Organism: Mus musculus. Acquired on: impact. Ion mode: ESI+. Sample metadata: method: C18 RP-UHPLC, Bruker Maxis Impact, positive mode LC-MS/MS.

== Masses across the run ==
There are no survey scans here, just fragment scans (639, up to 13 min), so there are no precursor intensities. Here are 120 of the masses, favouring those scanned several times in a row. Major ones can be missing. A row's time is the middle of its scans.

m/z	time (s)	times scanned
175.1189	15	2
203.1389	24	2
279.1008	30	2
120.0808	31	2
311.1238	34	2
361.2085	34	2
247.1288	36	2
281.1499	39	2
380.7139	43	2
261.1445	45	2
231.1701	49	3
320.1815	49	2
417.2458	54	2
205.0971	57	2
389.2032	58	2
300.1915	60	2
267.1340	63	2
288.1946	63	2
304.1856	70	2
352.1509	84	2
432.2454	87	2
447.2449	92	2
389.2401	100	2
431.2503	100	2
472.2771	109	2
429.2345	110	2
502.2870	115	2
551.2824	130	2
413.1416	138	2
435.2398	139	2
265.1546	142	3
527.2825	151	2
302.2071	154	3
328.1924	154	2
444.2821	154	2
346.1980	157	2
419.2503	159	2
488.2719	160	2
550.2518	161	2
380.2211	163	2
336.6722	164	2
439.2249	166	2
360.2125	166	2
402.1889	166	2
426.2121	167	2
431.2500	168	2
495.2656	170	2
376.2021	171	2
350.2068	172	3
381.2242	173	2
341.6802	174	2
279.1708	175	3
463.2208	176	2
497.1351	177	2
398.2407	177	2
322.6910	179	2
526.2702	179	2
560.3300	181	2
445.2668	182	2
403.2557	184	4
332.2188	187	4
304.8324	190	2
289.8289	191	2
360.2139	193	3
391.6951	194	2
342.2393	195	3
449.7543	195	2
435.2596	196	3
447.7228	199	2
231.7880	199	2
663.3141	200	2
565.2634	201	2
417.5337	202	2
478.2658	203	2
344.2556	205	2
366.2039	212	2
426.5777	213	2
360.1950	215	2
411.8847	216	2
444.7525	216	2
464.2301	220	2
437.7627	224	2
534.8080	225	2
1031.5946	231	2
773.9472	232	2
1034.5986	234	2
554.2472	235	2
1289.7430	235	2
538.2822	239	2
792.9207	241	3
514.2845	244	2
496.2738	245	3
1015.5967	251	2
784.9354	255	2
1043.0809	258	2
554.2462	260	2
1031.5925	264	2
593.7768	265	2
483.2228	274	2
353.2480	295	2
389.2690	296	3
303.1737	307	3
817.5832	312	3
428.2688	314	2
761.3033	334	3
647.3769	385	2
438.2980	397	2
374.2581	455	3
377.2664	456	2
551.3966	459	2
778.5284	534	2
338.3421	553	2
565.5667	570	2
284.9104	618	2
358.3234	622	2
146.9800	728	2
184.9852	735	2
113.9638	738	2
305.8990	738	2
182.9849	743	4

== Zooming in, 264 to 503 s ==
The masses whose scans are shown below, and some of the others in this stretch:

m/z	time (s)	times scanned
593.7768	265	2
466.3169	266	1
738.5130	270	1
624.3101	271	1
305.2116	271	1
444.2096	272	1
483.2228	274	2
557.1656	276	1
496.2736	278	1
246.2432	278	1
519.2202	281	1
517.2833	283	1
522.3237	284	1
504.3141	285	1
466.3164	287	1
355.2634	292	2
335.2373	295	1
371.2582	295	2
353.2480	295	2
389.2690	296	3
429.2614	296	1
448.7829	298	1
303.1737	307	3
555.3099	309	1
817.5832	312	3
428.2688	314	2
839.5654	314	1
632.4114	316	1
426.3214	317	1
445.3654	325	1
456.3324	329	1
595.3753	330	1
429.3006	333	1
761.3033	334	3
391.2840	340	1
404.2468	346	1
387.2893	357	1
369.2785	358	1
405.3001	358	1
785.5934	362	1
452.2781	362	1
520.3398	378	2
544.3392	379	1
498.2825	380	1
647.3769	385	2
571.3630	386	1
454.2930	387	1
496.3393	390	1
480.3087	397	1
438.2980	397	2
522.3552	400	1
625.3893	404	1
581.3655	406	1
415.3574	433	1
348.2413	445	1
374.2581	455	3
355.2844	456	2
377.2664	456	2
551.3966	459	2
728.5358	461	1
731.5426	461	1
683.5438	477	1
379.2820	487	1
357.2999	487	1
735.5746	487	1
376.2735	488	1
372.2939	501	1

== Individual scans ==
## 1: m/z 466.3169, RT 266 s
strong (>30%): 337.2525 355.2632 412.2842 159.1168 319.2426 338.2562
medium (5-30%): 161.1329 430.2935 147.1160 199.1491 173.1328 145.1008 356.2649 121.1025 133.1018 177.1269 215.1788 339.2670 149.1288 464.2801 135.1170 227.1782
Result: [M+H]+ of glycohyocholic acid (C26H43NO6); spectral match. CC(CCC(=O)NCC(=O)O)C1CCC2C3C(O)C(O)C4CC(O)CCC4(C)C3CCC12C. Class: Lipids and lipid-like molecules / Steroids and steroid derivatives.
Peak formulas, by exact mass:
  133.1018 = C10H13+
  135.1170 = C10H15+
  145.1008 = C11H13+
  147.1160 = C11H15+
  159.1168 = C12H15+
  161.1329 = C12H17+
  173.1328 = C13H17+
  177.1269 = C12H17O+
  199.1491 = C15H19+
  215.1788 = C16H23+
  319.2426 = C24H31+
  337.2525 = C24H33O+
  355.2632 = C24H35O2+
  412.2842 = C26H38NO3+ (loss of 3 H2O)
  430.2935 = C26H40NO4+ (loss of 2 H2O)

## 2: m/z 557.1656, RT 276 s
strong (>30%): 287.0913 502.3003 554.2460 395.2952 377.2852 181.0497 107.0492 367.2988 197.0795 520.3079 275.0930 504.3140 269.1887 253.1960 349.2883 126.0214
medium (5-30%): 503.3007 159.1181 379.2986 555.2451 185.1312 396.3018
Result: Small ions: 107.0492 C7H7O+.

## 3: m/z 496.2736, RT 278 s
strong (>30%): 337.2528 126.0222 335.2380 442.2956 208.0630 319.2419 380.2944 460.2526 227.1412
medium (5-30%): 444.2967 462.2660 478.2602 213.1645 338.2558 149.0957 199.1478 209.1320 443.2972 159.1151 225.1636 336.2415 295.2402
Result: Likely formula C26H43NO7S ([M+H-H2O]+, ion C26H42NO6S+). Likely class: Steroids and steroid derivatives.
Peak formulas, by exact mass:
  126.0222 = C2H8NO3S+
  149.0957 = C10H13O+
  199.1478 = C15H19+
  208.0630 = C7H14NO4S+
  209.1320 = C16H17+
  213.1645 = C16H21+
  225.1636 = C17H21+
  319.2419 = C24H31+
  335.2380 = C24H31O+
  337.2528 = C24H33O+
  460.2526 = C26H38NO4S+ (loss of 2 H2O)
  478.2602 = C26H40NO5S+ (loss of H2O)
Possible structures (probability):
  CC(CCC(=O)NCCS(=O)(=O)O)C1CCC2C3=CCC4CC(O)CCC4(C)C3=CC(O)C21C as [M+H]+ (in silico): 10%
  CC(CCC(=O)NCCS(=O)(=O)O)C1CCC2C3C(O)CC4CC(=O)CCC4(C)C3CC(O)C12C as [M+H-H2O]+: 9%
  other: 81%

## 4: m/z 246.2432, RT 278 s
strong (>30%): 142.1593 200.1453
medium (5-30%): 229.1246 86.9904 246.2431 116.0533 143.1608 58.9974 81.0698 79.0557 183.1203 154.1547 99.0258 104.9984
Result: Tentative composition C14H32NO2+.

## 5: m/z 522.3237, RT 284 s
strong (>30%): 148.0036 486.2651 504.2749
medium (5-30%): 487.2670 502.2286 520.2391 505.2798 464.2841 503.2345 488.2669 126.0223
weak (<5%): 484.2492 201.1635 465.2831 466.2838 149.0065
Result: Tentative composition C29H48NO5S+. This spectrum alone may not be enough to confirm it. Much of the strong signal is not assigned to this ion.

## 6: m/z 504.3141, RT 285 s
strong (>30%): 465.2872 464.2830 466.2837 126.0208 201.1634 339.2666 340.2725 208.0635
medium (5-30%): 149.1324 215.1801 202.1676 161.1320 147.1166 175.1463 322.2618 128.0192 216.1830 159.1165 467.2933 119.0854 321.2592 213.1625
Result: Small ions: 161.1320 C12H17+, 159.1165 C12H15+, 149.1324 C11H17+, 147.1166 C11H15+, 119.0854 C9H11+.

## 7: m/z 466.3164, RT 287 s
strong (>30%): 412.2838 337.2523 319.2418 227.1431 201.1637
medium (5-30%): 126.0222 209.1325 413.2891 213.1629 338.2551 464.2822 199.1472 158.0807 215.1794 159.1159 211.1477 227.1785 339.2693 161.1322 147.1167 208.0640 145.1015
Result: Level 3: C26H43NO6 | [M+H]+ | glycocholic acid or isomer | CC(CCC(=O)NCC(=O)O)C1CCC2C3C(O)CC4CC(O)CCC4(C)C3CC(O)C12C Ambiguous: glycohyocholic acid (CC(CCC(=O)NCC(=O)O)C1CCC2C3C(O)C(O)C4CC(O)CCC4(C)C3CCC12C) fits too. Compound class: Lipids and lipid-like molecules / Steroids and steroid derivatives.
Peak formulas, by exact mass:
  145.1015 = C11H13+
  147.1167 = C11H15+
  158.0807 = C7H12NO3+
  159.1159 = C12H15+
  161.1322 = C12H17+
  199.1472 = C15H19+
  201.1637 = C15H21+
  209.1325 = C16H17+
  211.1477 = C16H19+
  213.1629 = C16H21+
  227.1431 = C16H19O+
  227.1785 = C17H23+
  319.2418 = C24H31+
  337.2523 = C24H33O+
  412.2838 = C26H38NO3+ (loss of 3 H2O)

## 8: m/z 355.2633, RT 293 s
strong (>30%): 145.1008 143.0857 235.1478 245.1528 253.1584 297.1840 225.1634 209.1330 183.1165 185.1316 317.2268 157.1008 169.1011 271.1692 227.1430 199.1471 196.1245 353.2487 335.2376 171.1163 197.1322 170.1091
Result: Ion formula C24H35O2+; adduct and structure open.
Peak formulas, by exact mass:
  143.0857 = C11H11+
  145.1008 = C11H13+
  157.1008 = C12H13+
  169.1011 = C13H13+
  170.1091 = C13H14+•
  171.1163 = C13H15+
  183.1165 = C14H15+
  185.1316 = C14H17+
  196.1245 = C15H16+•
  197.1322 = C15H17+
  199.1471 = C15H19+
  209.1330 = C16H17+
  225.1634 = C17H21+
  227.1430 = C16H19O+
  245.1528 = C16H21O2+
  253.1584 = C18H21O+
  271.1692 = C18H23O2+ (loss of C6H12)
  297.1840 = C20H25O2+ (loss of C4H10)
Possible structures for C24H38O4 [M+H-2H2O]+ (probability):
  Apocholic acid, CC(CCC(=O)O)C1CCC2=C3CCC4CC(O)CCC4(C)C3CC(O)C21C: 5%
  3a,7k-chenodeoxy-cholic-acid, CC(CCC(=O)O)C1CCC2C3C(=O)CC4CC(O)CCC4(C)C3CCC12C: 5%
  other: 90%

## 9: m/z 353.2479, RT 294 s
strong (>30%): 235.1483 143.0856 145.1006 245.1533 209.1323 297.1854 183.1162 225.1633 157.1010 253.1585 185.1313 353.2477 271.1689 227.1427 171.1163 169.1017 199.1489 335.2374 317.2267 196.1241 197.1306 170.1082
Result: Ion formula C24H33O2+; adduct and structure open. Likely class: Steroids and steroid derivatives. Possibly formed in the source.
Peak formulas, by exact mass:
  143.0856 = C11H11+
  145.1006 = C11H13+
  157.1010 = C12H13+
  169.1017 = C13H13+
  170.1082 = C13H14+•
  171.1163 = C13H15+
  183.1162 = C14H15+
  196.1241 = C15H16+•
  199.1489 = C15H19+
  209.1323 = C16H17+
  225.1633 = C17H21+
  227.1427 = C16H19O+
  235.1483 = C18H19+
  245.1533 = C16H21O2+
  253.1585 = C18H21O+
  271.1689 = C18H23O2+ (loss of C6H10)
  297.1854 = C20H25O2+ (loss of C4H8)
  317.2267 = C24H29+ (loss of 2 H2O)
  335.2374 = C24H31O+ (loss of H2O)
  353.2477 = C24H33O2+ (precursor)

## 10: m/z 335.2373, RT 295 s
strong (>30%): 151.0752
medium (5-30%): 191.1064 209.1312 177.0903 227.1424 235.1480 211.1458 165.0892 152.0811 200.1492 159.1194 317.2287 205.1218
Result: Tentative composition C24H31O+. This scan alone may not settle the call. Much of the strong signal is not assigned to this ion.

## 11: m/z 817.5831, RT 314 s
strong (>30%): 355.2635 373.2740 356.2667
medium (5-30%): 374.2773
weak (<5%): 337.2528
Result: Ion formula C48H81O10+; adduct and structure open. Likely class: Steroids and steroid derivatives.
Peak formulas, by exact mass:
  337.2528 = C24H33O+
  355.2635 = C24H35O2+
  373.2740 = C24H37O3+

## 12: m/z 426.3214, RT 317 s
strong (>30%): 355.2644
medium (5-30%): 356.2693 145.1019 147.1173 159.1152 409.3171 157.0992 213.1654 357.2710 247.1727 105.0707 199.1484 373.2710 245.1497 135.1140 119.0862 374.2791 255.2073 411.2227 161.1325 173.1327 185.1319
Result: cholic acid, CC(CCC(=O)O)C1CCC2C3C(O)CC4CC(O)CCC4(C)C3CC(O)C12C or a close isomer (C24H40O5, [M+NH4]+). Likely class: Steroids and steroid derivatives.
Peak formulas, by exact mass:
  105.0707 = C8H9+
  119.0862 = C9H11+
  145.1019 = C11H13+
  147.1173 = C11H15+
  161.1325 = C12H17+
  173.1327 = C13H17+
  185.1319 = C14H17+
  199.1484 = C15H19+
  355.2644 = C24H35O2+
Possible structures for C24H40O5 [M+NH4]+ (probability):
  cholic acid, CC(CCC(=O)O)C1CCC2C3C(O)CC4CC(O)CCC4(C)C3CC(O)C12C: 44%
  Muricholic acid, CC(CCC(=O)O)C1CCC2C3C(O)C(O)C4CC(O)CCC4(C)C3CCC12C: 10%
  CC(CCC(=O)O)C1C(O)CC2C3C(O)CC4CCCCC4(C)C3CC(O)C21C: 7%
  CC(CCC(=O)O)C1CC(O)C2C3CCC4CC(O)CCC4(C)C3C(O)CC12C: 5%
  1,3,12-Trihydroxycholan-24-oic acid, CC(CCC(=O)O)C1CCC2C3CCC4CC(O)CC(O)C4(C)C3CC(O)C12C: 4%
  other: 30%

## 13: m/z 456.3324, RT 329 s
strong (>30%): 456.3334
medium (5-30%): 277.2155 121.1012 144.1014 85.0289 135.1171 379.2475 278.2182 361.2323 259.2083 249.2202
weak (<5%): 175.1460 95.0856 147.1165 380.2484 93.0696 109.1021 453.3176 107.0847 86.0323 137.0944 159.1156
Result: [M+H]+ of CAR 18:2;O2, C25H45NO6 (rule-based lipid annotation). The places of the oxygens and of any double bond are not determined.
Peak formulas, by exact mass:
  85.0289 = C4H5O2+
  93.0696 = C7H9+
  95.0856 = C7H11+
  107.0847 = C8H11+
  109.1021 = C8H13+
  121.1012 = C9H13+
  135.1171 = C10H15+
  144.1014 = C7H14NO2+
  147.1165 = C11H15+
  249.2202 = C17H29O+
  277.2155 = C18H29O2+
  379.2475 = C22H35O5+
  456.3334 = C25H46NO6+ (precursor)

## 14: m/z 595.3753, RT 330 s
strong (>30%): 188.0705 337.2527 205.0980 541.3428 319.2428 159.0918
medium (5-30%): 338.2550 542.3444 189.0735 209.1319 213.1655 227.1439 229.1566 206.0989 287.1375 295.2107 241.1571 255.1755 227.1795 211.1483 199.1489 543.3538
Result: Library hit: Trp-CA; C35H50N2O6; [M+H]+; CC(CCC(=O)NC(Cc1c[nH]c2ccccc12)C(=O)O)C1CCC2C3C(O)CC4CC(O)CCC4(C)C3CC(O)C12C. Isomers are not excluded.
Peak formulas, by exact mass:
  159.0918 = C10H11N2+ tryptophan immonium
  188.0705 = C11H10NO2+ (*C(Cc1c[nH]c2ccccc12)C(=O)O)
  199.1489 = C15H19+
  205.0980 = C11H13N2O2+ (*NC(Cc1c[nH]c2ccccc12)C(=O)O)
  209.1319 = C16H17+
  211.1483 = C16H19+
  227.1439 = C16H19O+
  227.1795 = C17H23+
  295.2107 = C14H31O6+
  319.2428 = C24H31+
  337.2527 = C24H33O+
  541.3428 = C35H45N2O3+ (loss of 3 H2O)

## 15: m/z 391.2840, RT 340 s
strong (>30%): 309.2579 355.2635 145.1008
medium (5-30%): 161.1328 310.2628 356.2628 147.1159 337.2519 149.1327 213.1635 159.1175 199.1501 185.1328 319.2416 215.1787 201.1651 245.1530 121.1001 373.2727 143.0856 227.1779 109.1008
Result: [M+H]+ of 12-Ketolithocholic acid (C24H38O4); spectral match. CC(CCC(=O)O)C1CCC2C3CCC4CC(O)CCC4(C)C3CC(=O)C12C. Class: Lipids and lipid-like molecules / Steroids and steroid derivatives.
Peak formulas, by exact mass:
  109.1008 = C8H13+
  145.1008 = C11H13+
  147.1159 = C11H15+
  149.1327 = C11H17+
  159.1175 = C12H15+
  161.1328 = C12H17+
  185.1328 = C14H17+
  213.1635 = C16H21+
  215.1787 = C16H23+
  245.1530 = C16H21O2+
  309.2579 = C23H33+
  319.2416 = C24H31+
  337.2519 = C24H33O+ (loss of 3 H2O)
  355.2635 = C24H35O2+ (loss of 2 H2O)
  373.2727 = C24H37O3+ (loss of H2O)

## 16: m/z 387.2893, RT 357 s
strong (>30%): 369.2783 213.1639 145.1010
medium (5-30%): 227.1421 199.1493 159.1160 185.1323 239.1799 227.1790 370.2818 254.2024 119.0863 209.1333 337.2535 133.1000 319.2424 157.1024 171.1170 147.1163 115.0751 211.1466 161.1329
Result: Ion formula C25H39O3+; adduct and structure open. Likely class: Steroids and steroid derivatives.
Peak formulas, by exact mass:
  115.0751 = C6H11O2+
  119.0863 = C9H11+
  145.1010 = C11H13+
  147.1163 = C11H15+
  159.1160 = C12H15+
  161.1329 = C12H17+
  171.1170 = C13H15+
  185.1323 = C14H17+
  209.1333 = C16H17+
  213.1639 = C16H21+
  227.1421 = C16H19O+
  227.1790 = C17H23+
  239.1799 = C18H23+
  254.2024 = C19H26+•
  319.2424 = C24H31+
  337.2535 = C24H33O+
  369.2783 = C25H37O2+ (loss of H2O)

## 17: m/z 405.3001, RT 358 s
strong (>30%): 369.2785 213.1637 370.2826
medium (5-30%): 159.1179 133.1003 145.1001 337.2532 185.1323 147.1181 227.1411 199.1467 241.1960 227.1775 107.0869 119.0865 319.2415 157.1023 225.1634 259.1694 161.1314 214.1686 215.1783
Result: Tentatively Cholic Acid, Methyl Ester, COC(=O)CCC(C)C1CCC2C3C(O)CC4CC(O)CCC4(C)C3CC(O)C12C or a related isomer (C25H42O5, [M+H-H2O]+). This ion alone may not settle the call.
Peak formulas, by exact mass:
  119.0865 = C9H11+
  133.1003 = C10H13+
  185.1323 = C14H17+
  213.1637 = C16H21+
  241.1960 = C18H25+
  259.1694 = C17H23O2+
  319.2415 = C24H31+
  337.2532 = C24H33O+
  369.2785 = C25H37O2+ (loss of 2 H2O)

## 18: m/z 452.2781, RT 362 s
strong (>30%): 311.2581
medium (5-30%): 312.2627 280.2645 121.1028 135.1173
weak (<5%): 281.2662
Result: Fragments are those of a lysophosphatidylethanolamine. Mass fits LPE 16:1, C21H42NO7P, as [M+H]+.
Peak formulas, by exact mass:
  135.1173 = C10H15+
  280.2645 = C18H34NO+
  311.2581 = C19H35O3+

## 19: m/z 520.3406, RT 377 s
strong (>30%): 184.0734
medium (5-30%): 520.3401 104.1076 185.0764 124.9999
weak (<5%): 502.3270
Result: lysophosphatidylcholine; LPC 18:2; C26H50NO7P; [M+H]+.
Peak formulas, by exact mass:
  104.1076 = C5H14NO+
  124.9999 = C2H6O4P+
  184.0734 = C5H15NO4P+
  502.3270 = C26H49NO6P+ (loss of H2O)
  520.3401 = C26H51NO7P+ (precursor)

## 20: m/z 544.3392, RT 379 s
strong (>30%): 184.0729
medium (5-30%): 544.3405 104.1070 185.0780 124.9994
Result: lysophosphatidylcholine; LPC 20:4; C28H50NO7P; [M+H]+.
Peak formulas, by exact mass:
  104.1070 = C5H14NO+
  124.9994 = C2H6O4P+
  184.0729 = C5H15NO4P+
  544.3405 = C28H51NO7P+ (precursor)

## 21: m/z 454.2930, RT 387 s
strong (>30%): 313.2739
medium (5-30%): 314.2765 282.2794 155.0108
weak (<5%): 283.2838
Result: Fragments are those of a lysophosphatidylethanolamine. Mass fits LPE 16:0, C21H44NO7P, as [M+H]+.
Peak formulas, by exact mass:
  155.0108 = C3H8O5P+
  282.2794 = C18H36NO+
  313.2739 = C19H37O3+

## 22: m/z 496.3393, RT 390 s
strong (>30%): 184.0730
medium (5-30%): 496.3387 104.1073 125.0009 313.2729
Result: [M+H]+ of LPC 16:0, C24H50NO7P (rule-based lipid annotation). The spectrum gives chain length, not branching or attachment site.
Peak formulas, by exact mass:
  104.1073 = C5H14NO+
  184.0730 = C5H15NO4P+
  313.2729 = C19H37O3+
  496.3387 = C24H51NO7P+ (precursor)

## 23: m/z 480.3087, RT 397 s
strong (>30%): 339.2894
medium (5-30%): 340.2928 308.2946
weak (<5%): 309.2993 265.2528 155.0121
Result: Lipid: LPE 18:1 (C23H46NO7P, [M+H]+). The chain is known only by its carbons and double bonds.
Peak formulas, by exact mass:
  265.2528 = C18H33O+
  308.2946 = C20H38NO+
  339.2894 = C21H39O3+

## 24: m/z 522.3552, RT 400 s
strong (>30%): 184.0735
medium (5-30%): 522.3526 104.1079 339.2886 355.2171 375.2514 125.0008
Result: LPC 18:1, C26H52NO7P, [M+H]+; lysophosphatidylcholine by its class-specific fragments. The chain is known only by its carbons and double bonds.
Peak formulas, by exact mass:
  104.1079 = C5H14NO+
  125.0008 = C2H6O4P+
  184.0735 = C5H15NO4P+
  339.2886 = C21H39O3+
  375.2514 = C23H35O4+
  522.3526 = C26H53NO7P+ (precursor)

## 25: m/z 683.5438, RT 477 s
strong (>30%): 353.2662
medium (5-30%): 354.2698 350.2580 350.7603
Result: Ion formula C38H76NaO8+; adduct and structure open.
Peak formulas, by exact mass:
  353.2662 = C19H38NaO4+

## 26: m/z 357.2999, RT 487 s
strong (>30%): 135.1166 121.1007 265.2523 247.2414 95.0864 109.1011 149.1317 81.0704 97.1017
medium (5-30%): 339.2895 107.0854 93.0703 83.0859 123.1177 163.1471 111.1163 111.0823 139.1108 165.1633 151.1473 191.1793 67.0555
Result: [M+H]+ of MG 18:1, C21H40O4; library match, given at the level the spectrum supports. The chain is known only by its carbons and double bonds. (monoacylglycerol).
Peak formulas, by exact mass:
  81.0704 = C6H9+
  83.0859 = C6H11+
  93.0703 = C7H9+
  95.0864 = C7H11+
  97.1017 = C7H13+
  107.0854 = C8H11+
  109.1011 = C8H13+
  111.1163 = C8H15+
  121.1007 = C9H13+
  123.1177 = C9H15+
  135.1166 = C10H15+
  139.1108 = C9H15O+
  149.1317 = C11H17+
  151.1473 = C11H19+
  163.1471 = C12H19+
  165.1633 = C12H21+
  191.1793 = C14H23+
  247.2414 = C18H31+
  265.2523 = C18H33O+ (loss of C3H8O3)
  339.2895 = C21H39O3+ (loss of H2O)

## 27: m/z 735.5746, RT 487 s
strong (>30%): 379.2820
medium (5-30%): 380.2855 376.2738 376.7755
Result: Comes out with scan 26, and together they fit one molecule, C21H40O4, as [M+H]+ there and [2M+Na]+ here. The ion is then C42H80NaO8+.
Peak formulas, by exact mass:
  379.2820 = C21H40NaO4+

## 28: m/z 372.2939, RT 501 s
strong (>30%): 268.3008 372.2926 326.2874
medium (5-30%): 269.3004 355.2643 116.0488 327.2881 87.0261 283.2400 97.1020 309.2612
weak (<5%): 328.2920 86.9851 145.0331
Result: Likely formula C21H41NO2S ([M+H]+, ion C21H42NO2S+). Likely class: Carboxylic acids and derivatives.
Peak formulas, by exact mass:
  87.0261 = C4H7S+
  97.1020 = C7H13+
  268.3008 = C18H38N+
  309.2612 = C20H37S+ (loss of CH5NO2)
  326.2874 = C20H40NS+ (loss of CH2O2)
  372.2926 = C21H42NO2S+ (precursor)
Possible structures for C21H41NO2S [M+H]+ (probability):
  CCCCCCCCCCCCCCCCCC1NC(C(=O)O)CS1 (in silico): 15%
  CCCCCCCCCCCCCC=CCCCNC(CS)C(=O)O (in silico): 5%
  other: 80%

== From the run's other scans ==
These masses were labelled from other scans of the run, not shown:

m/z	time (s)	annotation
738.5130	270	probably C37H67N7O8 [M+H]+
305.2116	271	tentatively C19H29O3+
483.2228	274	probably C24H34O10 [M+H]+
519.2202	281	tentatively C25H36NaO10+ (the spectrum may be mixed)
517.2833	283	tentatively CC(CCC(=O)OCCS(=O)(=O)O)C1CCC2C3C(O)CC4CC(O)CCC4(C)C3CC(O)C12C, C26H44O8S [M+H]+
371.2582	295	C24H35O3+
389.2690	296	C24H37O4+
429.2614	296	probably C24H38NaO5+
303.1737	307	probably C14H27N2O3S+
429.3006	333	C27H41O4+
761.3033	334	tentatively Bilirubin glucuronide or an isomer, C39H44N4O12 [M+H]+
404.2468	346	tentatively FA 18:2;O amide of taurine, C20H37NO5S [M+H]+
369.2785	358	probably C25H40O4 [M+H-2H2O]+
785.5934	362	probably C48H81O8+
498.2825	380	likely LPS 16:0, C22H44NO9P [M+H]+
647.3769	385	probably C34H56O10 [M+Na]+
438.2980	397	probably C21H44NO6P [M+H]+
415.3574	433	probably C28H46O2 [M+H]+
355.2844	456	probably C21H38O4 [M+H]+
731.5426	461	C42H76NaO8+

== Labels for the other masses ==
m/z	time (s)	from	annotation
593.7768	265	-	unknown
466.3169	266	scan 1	putatively glycohyocholic acid, C26H43NO6 [M+H]+
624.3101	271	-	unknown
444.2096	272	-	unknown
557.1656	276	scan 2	unknown
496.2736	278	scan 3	probably C26H43NO7S [M+H-H2O]+
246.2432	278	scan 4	tentatively C14H32NO2+
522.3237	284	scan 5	tentatively C29H48NO5S+ (the spectrum may be mixed)
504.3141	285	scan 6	unknown
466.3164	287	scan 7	tentatively glycocholic acid or an isomer, C26H43NO6 [M+H]+
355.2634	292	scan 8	C24H35O2+
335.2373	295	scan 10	tentatively C24H31O+ (the spectrum may be mixed)
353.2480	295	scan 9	C24H33O2+
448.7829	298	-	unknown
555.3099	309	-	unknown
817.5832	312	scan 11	C48H81O10+
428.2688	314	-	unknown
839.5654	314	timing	probably [2M+Na]+ of the molecule that gives 426.3214 (cholic acid or an isomer)
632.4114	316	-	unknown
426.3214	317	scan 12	cholic acid or an isomer, C24H40O5 [M+NH4]+
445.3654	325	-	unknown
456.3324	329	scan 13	CAR 18:2;O2, C25H45NO6 [M+H]+
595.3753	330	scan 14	putatively Trp-CA, C35H50N2O6 [M+H]+
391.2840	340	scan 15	putatively 12-Ketolithocholic acid, C24H38O4 [M+H]+
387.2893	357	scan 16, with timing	probably [M+H-2H2O]+ of the molecule that gives 405.3001 (tentatively Cholic Acid, Methyl Ester or an isomer)
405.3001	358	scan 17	tentatively Cholic Acid, Methyl Ester or an isomer, C25H42O5 [M+H-H2O]+
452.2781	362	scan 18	LPE 16:1, C21H42NO7P [M+H]+
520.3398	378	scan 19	LPC 18:2, C26H50NO7P [M+H]+
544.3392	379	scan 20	LPC 20:4, C28H50NO7P [M+H]+
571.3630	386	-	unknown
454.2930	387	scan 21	LPE 16:0, C21H44NO7P [M+H]+
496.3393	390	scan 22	LPC 16:0, C24H50NO7P [M+H]+
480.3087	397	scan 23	LPE 18:1, C23H46NO7P [M+H]+
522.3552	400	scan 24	LPC 18:1, C26H52NO7P [M+H]+
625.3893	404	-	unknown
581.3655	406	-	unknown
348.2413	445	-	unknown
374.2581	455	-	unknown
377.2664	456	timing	probably [M+Na]+ of the molecule that gives 355.2844 (C21H38O4)
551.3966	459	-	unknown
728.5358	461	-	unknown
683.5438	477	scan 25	C38H76NaO8+
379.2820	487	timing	probably [M+Na]+ of the molecule that gives 357.2999 (putatively MG 18:1)
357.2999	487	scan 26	putatively MG 18:1, C21H40O4 [M+H]+
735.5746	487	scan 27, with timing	probably [2M+Na]+ of the molecule that gives 357.2999 (putatively MG 18:1)
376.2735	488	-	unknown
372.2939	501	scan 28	probably C21H41NO2S [M+H]+

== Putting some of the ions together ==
- At 317 s, 2 masses probably come from one molecule, cholic acid or an isomer (C24H40O5): 426.3214 [M+NH4]+ and 839.5654 [2M+Na]+.
- At 358 s, 2 masses probably come from one molecule, tentatively Cholic Acid, Methyl Ester or an isomer (C25H42O5): 405.3001 [M+H-H2O]+ and 387.2893 [M+H-2H2O]+.
- At 456 s, 2 masses probably come from one molecule, C21H38O4: 355.2844 [M+H]+ and 377.2664 [M+Na]+.
- At 487 s, 3 masses probably come from one molecule, putatively MG 18:1 (C21H40O4): 357.2999 [M+H]+, 379.2820 [M+Na]+ and 735.5746 [2M+Na]+.